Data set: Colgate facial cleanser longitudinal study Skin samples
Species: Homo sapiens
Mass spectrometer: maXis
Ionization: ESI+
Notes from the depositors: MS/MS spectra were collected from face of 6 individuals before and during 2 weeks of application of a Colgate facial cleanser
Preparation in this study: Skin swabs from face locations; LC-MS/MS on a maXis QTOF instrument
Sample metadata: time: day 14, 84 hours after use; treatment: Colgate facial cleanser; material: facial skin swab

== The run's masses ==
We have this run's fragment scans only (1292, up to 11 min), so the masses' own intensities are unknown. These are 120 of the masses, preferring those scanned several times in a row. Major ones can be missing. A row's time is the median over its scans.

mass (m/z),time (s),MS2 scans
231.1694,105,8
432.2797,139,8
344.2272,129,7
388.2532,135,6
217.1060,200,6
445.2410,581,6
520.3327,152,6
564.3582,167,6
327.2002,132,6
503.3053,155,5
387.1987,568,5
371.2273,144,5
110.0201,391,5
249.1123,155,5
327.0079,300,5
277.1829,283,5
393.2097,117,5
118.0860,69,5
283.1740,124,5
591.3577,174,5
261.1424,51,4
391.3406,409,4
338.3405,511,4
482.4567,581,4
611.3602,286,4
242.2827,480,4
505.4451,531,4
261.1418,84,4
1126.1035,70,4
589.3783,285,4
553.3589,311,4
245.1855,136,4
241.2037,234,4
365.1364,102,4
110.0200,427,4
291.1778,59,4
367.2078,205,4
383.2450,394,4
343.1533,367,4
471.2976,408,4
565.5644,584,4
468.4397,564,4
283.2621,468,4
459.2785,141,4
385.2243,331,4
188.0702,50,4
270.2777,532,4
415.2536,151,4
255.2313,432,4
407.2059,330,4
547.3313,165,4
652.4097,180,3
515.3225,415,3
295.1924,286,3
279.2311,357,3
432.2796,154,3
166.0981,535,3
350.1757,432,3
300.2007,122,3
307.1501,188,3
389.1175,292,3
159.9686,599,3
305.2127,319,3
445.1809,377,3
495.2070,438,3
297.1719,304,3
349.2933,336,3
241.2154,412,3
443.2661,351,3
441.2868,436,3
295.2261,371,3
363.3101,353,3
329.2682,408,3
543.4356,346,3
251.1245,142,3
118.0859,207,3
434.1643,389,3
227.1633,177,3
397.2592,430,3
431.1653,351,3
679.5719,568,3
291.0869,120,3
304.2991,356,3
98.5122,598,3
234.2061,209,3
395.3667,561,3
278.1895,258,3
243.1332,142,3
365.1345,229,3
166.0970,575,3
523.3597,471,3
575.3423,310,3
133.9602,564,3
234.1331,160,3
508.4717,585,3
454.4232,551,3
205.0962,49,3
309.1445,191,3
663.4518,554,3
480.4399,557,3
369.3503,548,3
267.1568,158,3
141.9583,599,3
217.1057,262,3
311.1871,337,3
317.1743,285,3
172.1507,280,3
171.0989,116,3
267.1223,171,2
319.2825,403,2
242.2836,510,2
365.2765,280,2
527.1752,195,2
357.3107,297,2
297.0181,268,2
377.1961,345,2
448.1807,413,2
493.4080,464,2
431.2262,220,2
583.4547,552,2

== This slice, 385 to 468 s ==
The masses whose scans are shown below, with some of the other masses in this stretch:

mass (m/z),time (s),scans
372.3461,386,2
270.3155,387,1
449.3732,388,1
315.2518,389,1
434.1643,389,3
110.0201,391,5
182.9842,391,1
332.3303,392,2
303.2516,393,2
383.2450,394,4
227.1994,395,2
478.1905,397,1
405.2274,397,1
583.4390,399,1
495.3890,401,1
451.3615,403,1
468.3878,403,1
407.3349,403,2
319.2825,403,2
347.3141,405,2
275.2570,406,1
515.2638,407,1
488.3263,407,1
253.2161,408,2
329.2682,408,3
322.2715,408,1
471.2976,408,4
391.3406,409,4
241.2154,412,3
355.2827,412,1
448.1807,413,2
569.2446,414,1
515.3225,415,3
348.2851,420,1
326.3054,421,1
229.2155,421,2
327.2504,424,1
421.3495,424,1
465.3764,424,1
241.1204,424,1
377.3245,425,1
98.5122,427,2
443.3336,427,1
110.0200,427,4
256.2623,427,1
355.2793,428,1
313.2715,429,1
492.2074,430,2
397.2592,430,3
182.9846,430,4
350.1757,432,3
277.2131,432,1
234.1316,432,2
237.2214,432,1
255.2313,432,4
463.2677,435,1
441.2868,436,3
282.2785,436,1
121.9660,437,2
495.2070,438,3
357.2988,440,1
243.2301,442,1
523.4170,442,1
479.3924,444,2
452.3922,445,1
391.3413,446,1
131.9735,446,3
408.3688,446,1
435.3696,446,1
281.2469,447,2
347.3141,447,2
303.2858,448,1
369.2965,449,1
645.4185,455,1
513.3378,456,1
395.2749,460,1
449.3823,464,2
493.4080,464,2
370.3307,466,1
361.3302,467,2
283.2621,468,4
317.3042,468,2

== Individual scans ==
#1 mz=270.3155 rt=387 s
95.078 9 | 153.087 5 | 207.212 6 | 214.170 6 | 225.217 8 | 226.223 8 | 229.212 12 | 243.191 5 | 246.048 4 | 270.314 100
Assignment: Tentative composition C18H40N+.

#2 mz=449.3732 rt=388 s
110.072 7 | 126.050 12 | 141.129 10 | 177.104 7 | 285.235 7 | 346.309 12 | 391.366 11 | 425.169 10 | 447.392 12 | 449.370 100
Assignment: Tentative composition C25H50N2NaO3+. This ion alone may not settle the call.

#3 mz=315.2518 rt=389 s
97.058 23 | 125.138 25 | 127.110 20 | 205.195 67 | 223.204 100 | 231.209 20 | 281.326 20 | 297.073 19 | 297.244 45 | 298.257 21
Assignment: Probably MG 15:1, C18H34O4, as [M+H]+.

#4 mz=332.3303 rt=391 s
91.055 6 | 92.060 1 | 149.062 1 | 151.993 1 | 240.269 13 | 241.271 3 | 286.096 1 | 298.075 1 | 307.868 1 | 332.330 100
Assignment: Benzyl-dimethyl-tetradecylammonium, CCCCCCCCCCCCCC[N+](C)(C)Cc1ccccc1 or a close isomer (C23H42N, [M]+). Class: Benzene and substituted derivatives. A better scan would help confirm this.
Assigned peaks:
332.330: C23H42N+ (precursor)
240.269: C16H34N+ loss of C7H8
91.055: C7H7+
Possible structures (probability):
Benzyl-dimethyl-tetradecylammonium, CCCCCCCCCCCCCC[N+](C)(C)Cc1ccccc1 as [M]+ 39%
N-benzylhexadecan-1-amine, CCCCCCCCCCCCCCCCNCc1ccccc1 as [M+H]+ 4%
Piptamine(antibiotic), CCCCCCCCCCCCCCCN(C)Cc1ccccc1 as [M+H]+ 4%
something else 53%

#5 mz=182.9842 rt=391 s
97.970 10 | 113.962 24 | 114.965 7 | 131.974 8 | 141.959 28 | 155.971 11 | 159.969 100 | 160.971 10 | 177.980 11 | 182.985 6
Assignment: Reads as inorganic or metal-containing ion.

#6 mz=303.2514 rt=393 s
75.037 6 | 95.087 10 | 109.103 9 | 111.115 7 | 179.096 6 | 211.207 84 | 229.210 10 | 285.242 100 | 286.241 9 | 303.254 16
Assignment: A weak lead: MG 14:0, C17H34O4, [M+H]+. A better scan would help confirm this.
Assigned peaks:
303.254: C17H35O4+ (precursor)
285.242: C17H33O3+ loss of H2O
211.207: C14H27O+ loss of C3H8O3

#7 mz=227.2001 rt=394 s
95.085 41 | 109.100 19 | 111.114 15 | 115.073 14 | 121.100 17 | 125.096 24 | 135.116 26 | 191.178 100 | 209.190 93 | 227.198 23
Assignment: [M+H]+ of C14H26O2; a weak lead is delta-Tetradecalactone, CCCCCCCCCC1CCCC(=O)O1 or something close to it.
Assigned peaks:
227.198: C14H27O2+ (precursor)
209.190: C14H25O+ loss of H2O
191.178: C14H23+ loss of 2 H2O
125.096: C8H13O+ loss of C6H14O
121.100: C9H13+
109.100: C8H13+ loss of C6H14O2
95.085: C7H11+ loss of C7H16O2
Possible structures for C14H26O2 [M+H]+ (probability):
delta-Tetradecalactone, CCCCCCCCCC1CCCC(=O)O1 36%
gamma-Tetradecalactone, CCCCCCCCCCC1CCC(=O)O1 7%
8-heptyloxocan-2-one, CCCCCCCC1CCCCCC(=O)O1 4%
something else 53%

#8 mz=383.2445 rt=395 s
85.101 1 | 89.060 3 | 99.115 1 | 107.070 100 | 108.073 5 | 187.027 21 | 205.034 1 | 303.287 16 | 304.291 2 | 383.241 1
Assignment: [M+H]+ of C18H38O6S; probably 2-(2-tetradecoxyethoxy)ethyl hydrogen sulfate, CCCCCCCCCCCCCCOCCOCCOS(=O)(=O)O or a near isomer. Class: Organic sulfuric acids and derivatives.
Assigned peaks:
303.287: C18H39O3+ loss of SO3
187.027: C4H11O6S+ loss of C14H28
107.070: C4H11O3+

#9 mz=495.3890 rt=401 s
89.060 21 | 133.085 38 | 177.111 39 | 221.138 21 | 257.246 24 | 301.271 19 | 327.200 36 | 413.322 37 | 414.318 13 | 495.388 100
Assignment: Likely formula C26H54O8 ([M+H]+, ion C26H55O8+). Class: Organooxygen compounds.
Assigned peaks:
495.388: C26H55O8+ (precursor)
413.322: C24H45O5+
327.200: C14H31O8+ loss of C12H24
257.246: C16H33O2+
221.138: C10H21O5+
177.111: C8H17O4+
133.085: C6H13O3+
89.060: C4H9O2+

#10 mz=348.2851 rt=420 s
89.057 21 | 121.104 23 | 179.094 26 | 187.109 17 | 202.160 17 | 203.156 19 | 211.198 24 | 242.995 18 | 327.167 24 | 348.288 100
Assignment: The ion is C20H39NNaO2+. This ion alone may not settle the call.

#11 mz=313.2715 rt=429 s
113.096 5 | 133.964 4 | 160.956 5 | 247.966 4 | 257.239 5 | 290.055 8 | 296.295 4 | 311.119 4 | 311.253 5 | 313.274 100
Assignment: Tentative composition C19H37O3+. A better scan would help confirm this.

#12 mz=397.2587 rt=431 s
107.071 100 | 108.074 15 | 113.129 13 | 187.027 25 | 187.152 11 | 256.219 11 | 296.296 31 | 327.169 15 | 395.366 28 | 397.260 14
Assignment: Tentative composition C19H41O6S+. A better scan would help confirm this.

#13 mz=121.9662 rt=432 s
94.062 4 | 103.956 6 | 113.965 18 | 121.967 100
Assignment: Likely iron adduct ion: FeC2H5NNa+. A better scan would help confirm this.

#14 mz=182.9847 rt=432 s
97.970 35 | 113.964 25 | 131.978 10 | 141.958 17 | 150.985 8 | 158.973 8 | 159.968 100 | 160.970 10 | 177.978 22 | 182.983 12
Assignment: Reads as inorganic or metal-containing ion.

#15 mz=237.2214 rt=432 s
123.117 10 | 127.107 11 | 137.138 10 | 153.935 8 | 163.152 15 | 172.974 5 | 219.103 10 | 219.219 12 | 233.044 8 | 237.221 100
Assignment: Tentative composition C16H29O+.

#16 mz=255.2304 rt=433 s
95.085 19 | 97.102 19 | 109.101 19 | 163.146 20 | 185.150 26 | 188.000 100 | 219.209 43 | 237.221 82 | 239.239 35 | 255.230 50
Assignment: The ion is C16H31O2+.

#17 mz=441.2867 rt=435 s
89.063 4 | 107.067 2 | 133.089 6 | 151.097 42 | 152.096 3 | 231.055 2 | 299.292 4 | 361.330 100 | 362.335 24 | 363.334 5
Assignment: [M+H]+ of C21H44O7S; a weak lead is 2-[2-(2-pentadecoxyethoxy)ethoxy]ethyl hydrogen sulfate, CCCCCCCCCCCCCCCOCCOCCOCCOS(=O)(=O)O or something close to it. Class: Organic sulfuric acids and derivatives.
Assigned peaks:
361.330: C21H45O4+ loss of SO3
151.097: C6H15O4+

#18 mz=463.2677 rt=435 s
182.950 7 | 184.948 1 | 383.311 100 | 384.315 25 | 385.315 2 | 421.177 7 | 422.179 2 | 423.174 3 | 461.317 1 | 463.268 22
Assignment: Elutes with scan 17, and together they fit one molecule, C21H44O7S, as [M+H]+ there and [M+Na]+ here. The ion is then C21H44NaO7S+.
Assigned peaks:
463.268: C21H44NaO7S+ (precursor)
383.311: C21H44NaO4+ loss of SO3
Possible structures for C21H44O7S [M+Na]+ (probability):
2-[2-(2-pentadecoxyethoxy)ethoxy]ethyl hydrogen sulfate, CCCCCCCCCCCCCCCOCCOCCOCCOS(=O)(=O)O 24%
something else 76%

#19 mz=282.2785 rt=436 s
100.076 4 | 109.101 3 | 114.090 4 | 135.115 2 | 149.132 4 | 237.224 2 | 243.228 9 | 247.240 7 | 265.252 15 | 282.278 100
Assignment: The ion is C18H36NO+.
Assigned peaks:
282.278: C18H36NO+ (precursor)
265.252: C18H33O+ loss of NH3
247.240: C18H31+ loss of H2O + NH3
149.132: C11H17+
135.115: C10H15+
114.090: C6H12NO+ loss of C12H24
109.101: C8H13+ loss of C10H23NO
100.076: C5H10NO+ loss of C13H26

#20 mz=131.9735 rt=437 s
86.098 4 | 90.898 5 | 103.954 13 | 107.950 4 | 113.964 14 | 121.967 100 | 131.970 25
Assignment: Reads as inorganic or metal-containing ion.

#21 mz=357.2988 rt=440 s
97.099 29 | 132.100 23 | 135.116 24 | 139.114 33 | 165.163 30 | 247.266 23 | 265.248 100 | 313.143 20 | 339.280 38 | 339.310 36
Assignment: Tentative composition C21H41O4+. Much of the strong signal is not assigned to this ion.

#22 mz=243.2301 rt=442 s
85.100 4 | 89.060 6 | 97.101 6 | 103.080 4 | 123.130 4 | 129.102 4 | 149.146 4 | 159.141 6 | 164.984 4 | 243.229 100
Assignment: Small ions: 97.101 C7H13+, 85.100 C6H13+.

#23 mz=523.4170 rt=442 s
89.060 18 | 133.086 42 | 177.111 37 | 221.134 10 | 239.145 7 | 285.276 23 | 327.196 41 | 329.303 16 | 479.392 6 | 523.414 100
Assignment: Small ions: 89.060 C4H9O2+.

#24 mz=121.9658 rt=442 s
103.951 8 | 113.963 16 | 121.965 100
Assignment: Reads as inorganic or metal-containing ion.

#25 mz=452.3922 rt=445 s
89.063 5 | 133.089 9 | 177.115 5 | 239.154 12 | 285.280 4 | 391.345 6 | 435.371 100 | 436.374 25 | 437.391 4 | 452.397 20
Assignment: Tentative composition C24H54NO6+. This ion alone may not settle the call.
Assigned peaks:
452.397: C24H54NO6+ (precursor)
435.371: C24H51O6+ loss of NH3

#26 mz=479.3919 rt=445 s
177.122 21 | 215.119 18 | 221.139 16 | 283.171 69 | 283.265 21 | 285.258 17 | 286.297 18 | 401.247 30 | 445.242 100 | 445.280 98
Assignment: Tentative composition C26H55O7+. A better scan would help confirm this. Much of the strong signal is not assigned to this ion.

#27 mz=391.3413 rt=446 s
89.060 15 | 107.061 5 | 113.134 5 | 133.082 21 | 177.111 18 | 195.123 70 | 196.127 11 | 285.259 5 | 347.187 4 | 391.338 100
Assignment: Likely formula C22H46O5 ([M+H]+, ion C22H47O5+). A better scan would help confirm this.
Assigned peaks:
391.338: C22H47O5+ (precursor)
195.123: C8H19O5+ loss of C14H28
Possible structures for C22H46O5 [M+H]+ (probability):
2-[2-[2-(2-tetradecoxyethoxy)ethoxy]ethoxy]ethanol, CCCCCCCCCCCCCCOCCOCCOCCOCCO 31%
2-[2-[2-(2-tetradecan-6-yloxyethoxy)ethoxy]ethoxy]ethanol, CCCCCCCCC(CCCCC)OCCOCCOCCOCCO 4%
2-[2-[2-(2-tetradecan-7-yloxyethoxy)ethoxy]ethoxy]ethanol, CCCCCCCC(CCCCCC)OCCOCCOCCOCCO 3%
2-[2-[2-(2-tetradecan-4-yloxyethoxy)ethoxy]ethoxy]ethanol, CCCCCCCCCCC(CCC)OCCOCCOCCOCCO 3%
something else 59%

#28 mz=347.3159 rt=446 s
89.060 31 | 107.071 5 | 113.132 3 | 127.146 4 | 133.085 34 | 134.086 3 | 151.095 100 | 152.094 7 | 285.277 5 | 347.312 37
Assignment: [M+H]+ of C20H42O4; a weak lead is 2-[2-(2-tetradecoxyethoxy)ethoxy]ethanol, CCCCCCCCCCCCCCOCCOCCOCCO or something close to it. Class: Organooxygen compounds.
Assigned peaks:
347.312: C20H43O4+ (precursor)
285.277: C18H37O2+ loss of C2H6O2
151.095: C6H15O4+ loss of C14H28
107.071: C4H11O3+
Possible structures for C20H42O4 [M+H]+ (probability):
2-[2-(2-tetradecoxyethoxy)ethoxy]ethanol, CCCCCCCCCCCCCCOCCOCCOCCO 41%
something else 59%

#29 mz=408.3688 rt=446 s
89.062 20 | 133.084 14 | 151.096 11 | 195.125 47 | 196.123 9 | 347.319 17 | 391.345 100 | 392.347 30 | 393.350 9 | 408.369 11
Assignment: Comes out with scan 27, and together they fit one molecule, C22H46O5, as [M+H]+ there and [M+NH4]+ here. So this ion is probably C22H50NO5+.

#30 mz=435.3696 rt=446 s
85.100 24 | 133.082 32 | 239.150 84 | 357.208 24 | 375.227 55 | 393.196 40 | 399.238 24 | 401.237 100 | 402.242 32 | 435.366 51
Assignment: Tentative composition C24H51O6+. A better scan would help confirm this. Much of the strong signal is not assigned to this ion.

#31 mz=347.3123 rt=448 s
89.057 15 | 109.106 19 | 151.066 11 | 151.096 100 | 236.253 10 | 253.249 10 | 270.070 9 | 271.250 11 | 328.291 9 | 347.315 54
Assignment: Likely formula C20H42O4 ([M+H]+, ion C20H43O4+). A better scan would help confirm this.
Assigned peaks:
347.315: C20H43O4+ (precursor)
151.096: C6H15O4+ loss of C14H28
Possible structures for C20H42O4 [M+H]+ (probability):
2-[2-(2-tetradecoxyethoxy)ethoxy]ethanol, CCCCCCCCCCCCCCOCCOCCOCCO 31%
2-[2-(2-tetradecan-7-yloxyethoxy)ethoxy]ethanol, CCCCCCCC(CCCCCC)OCCOCCOCCO 3%
1-[2-[2-(2-hexoxyethoxy)ethoxy]ethoxy]octane, CCCCCCCCOCCOCCOCCOCCCCCC 3%
2-[2-(2-tetradecan-5-yloxyethoxy)ethoxy]ethanol, CCCCCCCCCC(CCCC)OCCOCCOCCO 3%
1-[2-[2-(2-heptoxyethoxy)ethoxy]ethoxy]heptane, CCCCCCCOCCOCCOCCOCCCCCCC 3%
something else 57%

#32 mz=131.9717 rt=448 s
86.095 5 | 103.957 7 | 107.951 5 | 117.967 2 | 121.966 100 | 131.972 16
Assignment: Reads as inorganic or metal-containing ion. A better scan would help confirm this.

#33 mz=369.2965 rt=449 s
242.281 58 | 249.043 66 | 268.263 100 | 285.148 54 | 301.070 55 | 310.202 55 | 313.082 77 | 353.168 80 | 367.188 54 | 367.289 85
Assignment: Comes out with scan 28, and together they fit one molecule, C20H42O4, as [M+H]+ there and [M+Na]+ here. Without that clue: Tentative composition C22H41O4+. A better scan would help confirm this. Much of the strong signal is not assigned to this ion.

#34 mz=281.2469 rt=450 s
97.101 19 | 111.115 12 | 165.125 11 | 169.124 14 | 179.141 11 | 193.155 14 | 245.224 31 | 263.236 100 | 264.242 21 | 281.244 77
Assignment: Neutral losses: H2O to 263.236. Small ions: 97.101 C7H13+.

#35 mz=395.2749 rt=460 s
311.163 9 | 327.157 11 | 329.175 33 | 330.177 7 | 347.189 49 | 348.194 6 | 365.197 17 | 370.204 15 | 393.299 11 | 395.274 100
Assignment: The ion is C21H40NaO5+. This ion alone may not settle the call. Much of the strong signal is not assigned to this ion.

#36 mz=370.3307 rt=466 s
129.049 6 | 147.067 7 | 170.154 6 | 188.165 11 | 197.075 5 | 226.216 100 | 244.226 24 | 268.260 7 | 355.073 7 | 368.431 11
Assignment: The ion is C22H44NO3+.
Assigned peaks:
244.226: C14H30NO2+ loss of C8H14O
226.216: C14H28NO+ loss of C8H16O2
188.165: C10H22NO2+ loss of C12H22O
170.154: C10H20NO+

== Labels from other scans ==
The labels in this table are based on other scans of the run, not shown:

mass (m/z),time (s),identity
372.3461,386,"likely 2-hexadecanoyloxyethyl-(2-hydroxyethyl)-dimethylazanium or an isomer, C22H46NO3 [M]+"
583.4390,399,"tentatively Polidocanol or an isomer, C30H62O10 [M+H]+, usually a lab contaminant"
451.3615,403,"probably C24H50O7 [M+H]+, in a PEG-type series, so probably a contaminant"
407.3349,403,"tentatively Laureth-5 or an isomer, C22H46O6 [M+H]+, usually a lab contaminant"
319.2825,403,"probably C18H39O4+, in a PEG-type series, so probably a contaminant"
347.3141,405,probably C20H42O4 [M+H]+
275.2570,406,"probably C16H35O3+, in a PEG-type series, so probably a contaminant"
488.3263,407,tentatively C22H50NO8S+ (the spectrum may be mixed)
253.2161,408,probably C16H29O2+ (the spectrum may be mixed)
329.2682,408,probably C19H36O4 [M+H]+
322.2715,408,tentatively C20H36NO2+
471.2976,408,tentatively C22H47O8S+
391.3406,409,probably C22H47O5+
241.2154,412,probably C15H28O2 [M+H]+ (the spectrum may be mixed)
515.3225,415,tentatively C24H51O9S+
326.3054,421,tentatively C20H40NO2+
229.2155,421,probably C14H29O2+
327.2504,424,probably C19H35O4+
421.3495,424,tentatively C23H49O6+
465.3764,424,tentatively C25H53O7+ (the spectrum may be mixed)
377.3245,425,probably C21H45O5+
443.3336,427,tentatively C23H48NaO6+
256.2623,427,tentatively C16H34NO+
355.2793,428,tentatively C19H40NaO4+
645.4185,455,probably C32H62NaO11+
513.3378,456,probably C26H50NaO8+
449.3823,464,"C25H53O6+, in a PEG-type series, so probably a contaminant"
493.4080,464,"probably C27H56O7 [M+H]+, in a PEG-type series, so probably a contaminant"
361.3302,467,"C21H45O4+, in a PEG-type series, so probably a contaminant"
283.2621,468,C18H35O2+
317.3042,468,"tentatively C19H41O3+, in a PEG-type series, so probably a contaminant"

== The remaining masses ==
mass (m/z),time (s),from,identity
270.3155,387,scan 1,tentatively C18H40N+
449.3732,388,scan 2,tentatively C25H50N2NaO3+
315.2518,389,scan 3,"likely MG 15:1, C18H34O4 [M+H]+"
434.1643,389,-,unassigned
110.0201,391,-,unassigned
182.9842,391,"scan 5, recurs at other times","probably an inorganic or metal-containing ion (perhaps background, or a peak's tail)"
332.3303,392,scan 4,"likely Benzyl-dimethyl-tetradecylammonium or an isomer, C23H42N [M]+, usually a lab contaminant"
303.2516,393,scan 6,"tentatively MG 14:0, C17H34O4 [M+H]+"
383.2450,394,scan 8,"likely 2-(2-tetradecoxyethoxy)ethyl hydrogen sulfate or an isomer, C18H38O6S [M+H]+, usually a lab contaminant"
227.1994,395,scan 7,"tentatively delta-Tetradecalactone or an isomer, C14H26O2 [M+H]+"
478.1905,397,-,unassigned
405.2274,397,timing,"probably [M+Na]+ of the molecule that gives 383.2450 (C18H38O6S), usually a lab contaminant"
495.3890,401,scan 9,"probably C26H54O8 [M+H]+, in a PEG-type series, so probably a contaminant"
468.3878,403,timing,"probably [M+NH4]+ of the molecule that gives 451.3615 (C24H50O7), in a PEG-type series, so probably a contaminant"
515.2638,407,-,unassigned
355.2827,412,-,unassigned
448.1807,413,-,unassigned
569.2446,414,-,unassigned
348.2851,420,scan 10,probably C20H39NNaO2+
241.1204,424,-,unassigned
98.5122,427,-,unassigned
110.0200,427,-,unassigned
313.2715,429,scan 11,tentatively C19H37O3+
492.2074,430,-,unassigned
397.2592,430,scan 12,tentatively C19H41O6S+
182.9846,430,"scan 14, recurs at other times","probably an inorganic or metal-containing ion (perhaps background, or a peak's tail)"
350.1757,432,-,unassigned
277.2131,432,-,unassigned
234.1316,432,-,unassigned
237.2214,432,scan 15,tentatively C16H29O+
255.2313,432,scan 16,probably C16H31O2+
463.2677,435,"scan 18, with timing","probably [M+Na]+ of the molecule that gives 441.2868 (C21H44O7S), usually a lab contaminant"
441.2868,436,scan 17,"tentatively 2-[2-(2-pentadecoxyethoxy)ethoxy]ethyl hydrogen sulfate or an isomer, C21H44O7S [M+H]+, usually a lab contaminant"
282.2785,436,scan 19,C18H36NO+
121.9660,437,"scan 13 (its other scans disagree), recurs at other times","probably an iron adduct ion (perhaps background, or a peak's tail)"
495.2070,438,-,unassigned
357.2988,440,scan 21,tentatively C21H41O4+ (the spectrum may be mixed)
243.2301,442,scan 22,unassigned
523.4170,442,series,"likely an ethoxylated polymer, in a series with steps of C2H4O"
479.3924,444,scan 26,"tentatively C26H55O7+ (the spectrum may be mixed), in a PEG-type series, so probably a contaminant"
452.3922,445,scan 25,tentatively C24H54NO6+
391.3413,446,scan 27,"probably C22H46O5 [M+H]+, in a PEG-type series, so probably a contaminant"
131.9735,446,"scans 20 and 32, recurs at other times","probably an inorganic or metal-containing ion (perhaps background, or a peak's tail)"
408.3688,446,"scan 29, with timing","probably [M+NH4]+ of the molecule that gives 391.3413 (C22H46O5), in a PEG-type series, so probably a contaminant"
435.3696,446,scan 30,"tentatively C24H51O6+ (the spectrum may be mixed), in a PEG-type series, so probably a contaminant"
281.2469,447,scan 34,unassigned
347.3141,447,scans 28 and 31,"tentatively 2-[2-(2-tetradecoxyethoxy)ethoxy]ethanol or an isomer, C20H42O4 [M+H]+, usually a lab contaminant"
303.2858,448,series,"likely an ethoxylated polymer, in a series with steps of C2H4O"
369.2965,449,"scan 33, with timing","tentatively C22H41O4+ (the spectrum may be mixed), though it may just be [M+Na]+ of the molecule that gives 347.3141 (tentatively 2-[2-(2-tetradecoxyethoxy)ethoxy]ethanol or an isomer), usually a lab contaminant"
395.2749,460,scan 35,probably C21H40NaO5+ (the spectrum may be mixed)
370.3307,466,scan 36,C22H44NO3+

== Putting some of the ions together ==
- At 394 s, 2 masses probably come from one molecule, likely 2-(2-tetradecoxyethoxy)ethyl hydrogen sulfate or an isomer (C18H38O6S), usually a lab contaminant: 383.2450 [M+H]+ and 405.2274 [M+Na]+.
- At 403 s, 2 masses probably come from one molecule, C24H50O7, in a PEG-type series, so probably a contaminant: 451.3615 [M+H]+ and 468.3878 [M+NH4]+.
- At 436 s, 2 masses probably come from one molecule, tentatively 2-[2-(2-pentadecoxyethoxy)ethoxy]ethyl hydrogen sulfate or an isomer (C21H44O7S), usually a lab contaminant: 441.2868 [M+H]+ and 463.2677 [M+Na]+.
- At 446 s, 2 masses probably come from one molecule, C22H46O5, in a PEG-type series, so probably a contaminant: 391.3413 [M+H]+ and 408.3688 [M+NH4]+.